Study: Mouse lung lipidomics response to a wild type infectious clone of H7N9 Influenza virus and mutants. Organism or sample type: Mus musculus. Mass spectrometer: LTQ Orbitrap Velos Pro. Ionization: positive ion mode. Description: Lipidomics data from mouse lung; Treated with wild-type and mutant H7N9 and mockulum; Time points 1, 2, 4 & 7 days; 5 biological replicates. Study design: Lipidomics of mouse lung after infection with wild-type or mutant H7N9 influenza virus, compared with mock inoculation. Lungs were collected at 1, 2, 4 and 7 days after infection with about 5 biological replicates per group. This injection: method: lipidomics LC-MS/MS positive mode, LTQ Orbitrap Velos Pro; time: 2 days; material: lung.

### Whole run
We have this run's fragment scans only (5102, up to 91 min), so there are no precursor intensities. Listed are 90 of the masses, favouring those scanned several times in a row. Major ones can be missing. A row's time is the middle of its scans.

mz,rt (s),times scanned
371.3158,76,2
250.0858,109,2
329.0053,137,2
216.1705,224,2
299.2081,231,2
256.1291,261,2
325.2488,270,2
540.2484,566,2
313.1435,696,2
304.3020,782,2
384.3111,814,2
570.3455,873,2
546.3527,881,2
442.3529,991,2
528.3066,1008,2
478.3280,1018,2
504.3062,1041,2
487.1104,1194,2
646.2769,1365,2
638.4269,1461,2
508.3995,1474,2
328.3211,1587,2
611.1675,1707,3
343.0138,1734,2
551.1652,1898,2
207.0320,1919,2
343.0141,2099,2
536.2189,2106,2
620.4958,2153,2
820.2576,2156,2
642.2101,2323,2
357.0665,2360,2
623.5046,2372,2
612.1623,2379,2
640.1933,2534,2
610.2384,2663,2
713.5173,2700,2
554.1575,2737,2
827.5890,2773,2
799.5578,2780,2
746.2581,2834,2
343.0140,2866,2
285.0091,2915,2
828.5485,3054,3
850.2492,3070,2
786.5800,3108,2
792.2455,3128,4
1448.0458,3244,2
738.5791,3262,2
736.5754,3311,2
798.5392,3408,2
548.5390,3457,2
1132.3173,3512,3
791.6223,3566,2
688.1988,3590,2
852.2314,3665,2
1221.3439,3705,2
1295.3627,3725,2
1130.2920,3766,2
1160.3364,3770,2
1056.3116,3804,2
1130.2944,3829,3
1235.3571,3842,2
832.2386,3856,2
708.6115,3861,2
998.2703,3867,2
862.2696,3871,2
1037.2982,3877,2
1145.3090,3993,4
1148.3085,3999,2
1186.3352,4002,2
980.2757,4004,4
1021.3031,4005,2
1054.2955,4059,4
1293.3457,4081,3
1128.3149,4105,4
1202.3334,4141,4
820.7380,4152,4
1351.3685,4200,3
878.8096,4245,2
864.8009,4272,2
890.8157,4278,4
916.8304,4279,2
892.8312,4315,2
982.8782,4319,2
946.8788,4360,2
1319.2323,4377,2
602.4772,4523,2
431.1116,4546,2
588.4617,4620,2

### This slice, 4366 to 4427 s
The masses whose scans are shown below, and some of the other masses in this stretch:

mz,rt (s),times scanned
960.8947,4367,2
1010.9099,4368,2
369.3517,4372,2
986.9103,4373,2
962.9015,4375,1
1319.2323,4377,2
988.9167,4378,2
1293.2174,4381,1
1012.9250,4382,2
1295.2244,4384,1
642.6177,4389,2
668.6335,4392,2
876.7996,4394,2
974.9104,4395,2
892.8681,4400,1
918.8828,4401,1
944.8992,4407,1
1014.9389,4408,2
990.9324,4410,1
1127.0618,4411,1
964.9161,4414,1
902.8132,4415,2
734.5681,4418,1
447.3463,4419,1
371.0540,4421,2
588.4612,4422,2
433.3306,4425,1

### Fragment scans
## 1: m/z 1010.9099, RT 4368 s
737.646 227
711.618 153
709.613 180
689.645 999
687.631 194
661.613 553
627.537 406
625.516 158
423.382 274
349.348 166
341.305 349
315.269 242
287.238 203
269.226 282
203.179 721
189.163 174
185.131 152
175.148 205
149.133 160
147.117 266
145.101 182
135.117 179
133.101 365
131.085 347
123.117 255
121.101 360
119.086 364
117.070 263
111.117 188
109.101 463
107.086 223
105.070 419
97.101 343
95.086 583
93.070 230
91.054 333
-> Level 3: TG 62:5 | C65H116O6 | [M+NH4]+.
Annotated peaks:
m/z 737.646 C49H85O4+
m/z 711.618 C46H81NO4+•
m/z 709.613 C47H81O4+
m/z 689.645 C45H85O4+
m/z 687.631 C45H83O4+
m/z 661.613 C43H81O4+
m/z 627.537 C41H71O4+
m/z 423.382 C27H51O3+
m/z 349.348 C24H45O+
m/z 341.305 C21H41O3+
m/z 315.269 C22H35O+
m/z 269.226 C20H29+
m/z 203.179 C15H23+
m/z 175.148 C13H19+
m/z 149.133 C11H17+
m/z 147.117 C11H15+
m/z 145.101 C11H13+
m/z 135.117 C10H15+
m/z 133.101 C10H13+
m/z 131.085 C10H11+
m/z 123.117 C9H15+
m/z 121.101 C9H13+
m/z 119.086 C9H11+
m/z 117.070 C9H9+
m/z 111.117 C8H15+
m/z 109.101 C8H13+
m/z 107.086 C8H11+
m/z 105.070 C8H9+
m/z 97.101 C7H13+
m/z 95.086 C7H11+
m/z 93.070 C7H9+
m/z 91.054 C7H7+

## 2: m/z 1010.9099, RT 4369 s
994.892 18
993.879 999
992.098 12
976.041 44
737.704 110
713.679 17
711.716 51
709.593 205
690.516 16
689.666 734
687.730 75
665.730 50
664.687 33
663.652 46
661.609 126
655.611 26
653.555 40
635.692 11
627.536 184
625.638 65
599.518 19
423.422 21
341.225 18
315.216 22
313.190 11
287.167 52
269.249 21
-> Best ion formula, uncertain: C65H120NO6+.

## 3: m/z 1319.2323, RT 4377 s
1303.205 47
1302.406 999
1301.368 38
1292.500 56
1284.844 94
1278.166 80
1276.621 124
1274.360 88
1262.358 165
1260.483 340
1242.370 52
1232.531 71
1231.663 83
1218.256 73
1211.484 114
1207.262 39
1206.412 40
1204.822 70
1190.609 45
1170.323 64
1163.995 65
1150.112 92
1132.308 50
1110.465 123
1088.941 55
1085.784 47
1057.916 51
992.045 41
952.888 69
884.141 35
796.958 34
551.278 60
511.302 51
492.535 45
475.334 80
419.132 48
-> Best ion formula, uncertain: C90H160NO4+. This ion alone may not settle the call. Some main peaks are unassigned, so the spectrum may be mixed.

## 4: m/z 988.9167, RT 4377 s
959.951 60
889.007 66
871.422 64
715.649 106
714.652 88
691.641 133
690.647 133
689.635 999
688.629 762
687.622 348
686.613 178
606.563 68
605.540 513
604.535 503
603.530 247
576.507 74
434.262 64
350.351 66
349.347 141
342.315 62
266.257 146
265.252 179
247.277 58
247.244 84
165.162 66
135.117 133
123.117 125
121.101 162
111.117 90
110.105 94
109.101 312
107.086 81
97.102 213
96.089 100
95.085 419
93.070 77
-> Best ion formula, uncertain: C63H120NO6+. What was isolated is the M+2 isotope of that ion. (p = 0.78)

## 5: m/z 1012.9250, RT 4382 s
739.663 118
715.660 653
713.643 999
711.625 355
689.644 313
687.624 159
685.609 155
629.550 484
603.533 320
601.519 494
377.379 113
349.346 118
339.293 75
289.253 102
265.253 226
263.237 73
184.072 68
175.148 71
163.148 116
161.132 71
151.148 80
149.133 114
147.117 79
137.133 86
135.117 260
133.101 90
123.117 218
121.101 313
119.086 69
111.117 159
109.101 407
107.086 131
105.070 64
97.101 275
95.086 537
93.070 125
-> triacylglycerol; TG 62:4; C65H118O6; [M+NH4]+.
Annotated peaks:
m/z 739.663 C49H87O4+
m/z 715.660 C47H87O4+
m/z 713.643 C47H85O4+
m/z 689.644 C45H85O4+
m/z 629.550 C41H73O4+
m/z 603.533 C39H71O4+
m/z 601.519 C39H69O4+
m/z 377.379 C26H49O+
m/z 349.346 C24H45O+
m/z 289.253 C20H33O+
m/z 265.253 C18H33O+
m/z 263.237 C18H31O+
m/z 175.148 C13H19+
m/z 163.148 C12H19+
m/z 161.132 C12H17+
m/z 151.148 C11H19+
m/z 149.133 C11H17+
m/z 147.117 C11H15+
m/z 137.133 C10H17+
m/z 135.117 C10H15+
m/z 133.101 C10H13+
m/z 123.117 C9H15+
m/z 121.101 C9H13+
m/z 119.086 C9H11+
m/z 111.117 C8H15+
m/z 109.101 C8H13+
m/z 107.086 C8H11+
m/z 105.070 C8H9+
m/z 97.101 C7H13+
m/z 95.086 C7H11+
m/z 93.070 C7H9+

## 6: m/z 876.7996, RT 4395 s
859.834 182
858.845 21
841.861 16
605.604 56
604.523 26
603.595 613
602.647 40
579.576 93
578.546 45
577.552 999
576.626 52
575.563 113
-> Best ion formula, uncertain: C55H106NO6+.

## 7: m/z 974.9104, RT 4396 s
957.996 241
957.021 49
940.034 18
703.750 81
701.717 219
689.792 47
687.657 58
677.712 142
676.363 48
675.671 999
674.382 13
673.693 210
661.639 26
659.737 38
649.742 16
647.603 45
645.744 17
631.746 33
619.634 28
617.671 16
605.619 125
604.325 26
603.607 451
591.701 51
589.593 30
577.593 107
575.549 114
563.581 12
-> Best ion formula, uncertain: C62H120NO6+.

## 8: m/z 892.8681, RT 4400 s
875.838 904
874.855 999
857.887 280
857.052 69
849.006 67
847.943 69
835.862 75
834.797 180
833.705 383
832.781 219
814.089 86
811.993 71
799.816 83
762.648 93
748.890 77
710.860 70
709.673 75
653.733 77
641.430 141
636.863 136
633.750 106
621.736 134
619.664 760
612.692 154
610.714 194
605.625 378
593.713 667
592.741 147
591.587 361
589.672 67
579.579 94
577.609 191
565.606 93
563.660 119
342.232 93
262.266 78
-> Best ion formula, uncertain: C57H114NO5+.

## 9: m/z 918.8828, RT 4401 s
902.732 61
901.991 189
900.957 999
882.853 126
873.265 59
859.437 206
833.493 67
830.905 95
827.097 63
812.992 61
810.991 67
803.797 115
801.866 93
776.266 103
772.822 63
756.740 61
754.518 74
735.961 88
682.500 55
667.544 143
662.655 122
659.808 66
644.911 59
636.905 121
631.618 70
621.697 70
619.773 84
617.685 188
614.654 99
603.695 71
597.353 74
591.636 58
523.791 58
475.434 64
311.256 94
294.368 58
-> Best ion formula, uncertain: C59H116NO5+. This scan alone may not settle the call.

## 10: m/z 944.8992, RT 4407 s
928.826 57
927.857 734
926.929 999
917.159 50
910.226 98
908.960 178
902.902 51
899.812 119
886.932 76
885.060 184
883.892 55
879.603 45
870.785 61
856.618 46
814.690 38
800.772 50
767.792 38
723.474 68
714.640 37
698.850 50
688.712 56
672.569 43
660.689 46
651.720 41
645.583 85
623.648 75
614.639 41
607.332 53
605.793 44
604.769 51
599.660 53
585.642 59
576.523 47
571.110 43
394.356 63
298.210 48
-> Best ion formula, uncertain: C61H118NO5+. This scan alone may not settle the call.

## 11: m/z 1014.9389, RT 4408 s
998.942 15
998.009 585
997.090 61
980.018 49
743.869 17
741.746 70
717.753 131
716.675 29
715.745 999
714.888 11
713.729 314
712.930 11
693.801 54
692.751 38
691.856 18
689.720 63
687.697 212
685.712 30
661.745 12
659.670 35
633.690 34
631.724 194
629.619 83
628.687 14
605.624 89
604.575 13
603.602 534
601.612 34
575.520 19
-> Best ion formula, uncertain: C65H124NO6+.

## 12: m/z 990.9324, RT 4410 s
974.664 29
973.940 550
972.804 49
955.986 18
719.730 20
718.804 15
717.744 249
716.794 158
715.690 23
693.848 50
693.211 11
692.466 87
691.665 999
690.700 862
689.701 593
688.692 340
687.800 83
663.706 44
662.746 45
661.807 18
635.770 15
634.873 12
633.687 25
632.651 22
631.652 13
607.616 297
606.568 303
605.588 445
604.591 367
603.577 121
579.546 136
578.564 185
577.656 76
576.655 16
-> Best ion formula, uncertain: C63H122NO6+. What was isolated is the M+2 isotope of that ion.

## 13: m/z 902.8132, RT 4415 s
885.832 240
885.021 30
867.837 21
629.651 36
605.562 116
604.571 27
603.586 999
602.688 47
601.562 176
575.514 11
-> Ion formula C57H108NO6+; adduct and structure open. This scan alone may not settle the call. Some main peaks are unassigned, so the spectrum may be mixed.

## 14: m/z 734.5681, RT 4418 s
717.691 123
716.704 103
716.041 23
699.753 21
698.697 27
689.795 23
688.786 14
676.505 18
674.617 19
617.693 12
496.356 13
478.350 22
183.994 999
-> Ion formula C40H81NO8P+; adduct and structure open. This scan alone may not settle the call.

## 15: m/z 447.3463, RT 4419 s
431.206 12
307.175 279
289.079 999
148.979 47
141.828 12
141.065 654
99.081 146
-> Best ion formula, uncertain: C28H47O4+. This scan alone may not settle the call. Some main peaks are unassigned, so the spectrum may be mixed.

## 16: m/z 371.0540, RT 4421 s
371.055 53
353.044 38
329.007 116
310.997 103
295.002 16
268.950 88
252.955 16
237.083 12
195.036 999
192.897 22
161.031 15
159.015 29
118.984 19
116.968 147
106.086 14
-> Reads as metal adduct ion. (p = 0.78)

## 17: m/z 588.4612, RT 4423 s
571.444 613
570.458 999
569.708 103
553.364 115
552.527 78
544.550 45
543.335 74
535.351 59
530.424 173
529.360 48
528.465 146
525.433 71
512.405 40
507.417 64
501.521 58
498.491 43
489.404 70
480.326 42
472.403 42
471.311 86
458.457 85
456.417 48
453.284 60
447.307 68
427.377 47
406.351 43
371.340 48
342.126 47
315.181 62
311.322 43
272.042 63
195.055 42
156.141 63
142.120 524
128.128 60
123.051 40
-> Best ion formula, uncertain: C36H62NO5+.

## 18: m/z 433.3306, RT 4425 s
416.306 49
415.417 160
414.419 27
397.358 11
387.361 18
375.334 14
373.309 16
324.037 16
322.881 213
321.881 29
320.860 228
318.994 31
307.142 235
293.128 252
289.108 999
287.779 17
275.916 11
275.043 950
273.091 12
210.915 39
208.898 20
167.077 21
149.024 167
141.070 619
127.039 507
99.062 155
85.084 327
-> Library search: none. No confident formula. Low-mass fragments fit 141.070 C11H9+, 127.039 C6H7O3+.

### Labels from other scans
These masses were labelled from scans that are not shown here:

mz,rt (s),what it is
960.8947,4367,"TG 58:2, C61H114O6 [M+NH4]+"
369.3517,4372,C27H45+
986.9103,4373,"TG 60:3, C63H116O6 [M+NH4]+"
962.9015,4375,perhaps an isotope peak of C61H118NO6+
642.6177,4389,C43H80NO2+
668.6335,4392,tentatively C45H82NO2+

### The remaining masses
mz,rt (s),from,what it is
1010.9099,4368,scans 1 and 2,"TG 62:5, C65H116O6 [M+NH4]+"
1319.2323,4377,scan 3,tentatively C90H160NO4+ (the spectrum may be mixed)
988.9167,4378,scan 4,perhaps an isotope peak of C63H120NO6+
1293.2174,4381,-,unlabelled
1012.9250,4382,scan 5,"TG 62:4, C65H118O6 [M+NH4]+"
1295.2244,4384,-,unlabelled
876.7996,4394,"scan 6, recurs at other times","tentatively C55H106NO6+ (perhaps background, or a peak's tail)"
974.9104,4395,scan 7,tentatively C62H120NO6+
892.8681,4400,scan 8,tentatively C57H114NO5+
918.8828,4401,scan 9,tentatively C59H116NO5+
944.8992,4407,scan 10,tentatively C61H118NO5+
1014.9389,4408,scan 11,tentatively C65H124NO6+
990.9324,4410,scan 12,perhaps an isotope peak of C63H122NO6+
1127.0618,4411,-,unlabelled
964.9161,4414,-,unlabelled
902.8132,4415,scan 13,probably C57H108NO6+ (the spectrum may be mixed)
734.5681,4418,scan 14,probably C40H81NO8P+
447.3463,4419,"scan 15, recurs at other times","tentatively C28H47O4+ (the spectrum may be mixed) (perhaps background, or a peak's tail)"
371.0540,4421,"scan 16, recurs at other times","probably a metal adduct ion (perhaps background, or a peak's tail)"
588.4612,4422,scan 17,tentatively C36H62NO5+
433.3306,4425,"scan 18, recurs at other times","unlabelled (perhaps background, or a peak's tail)"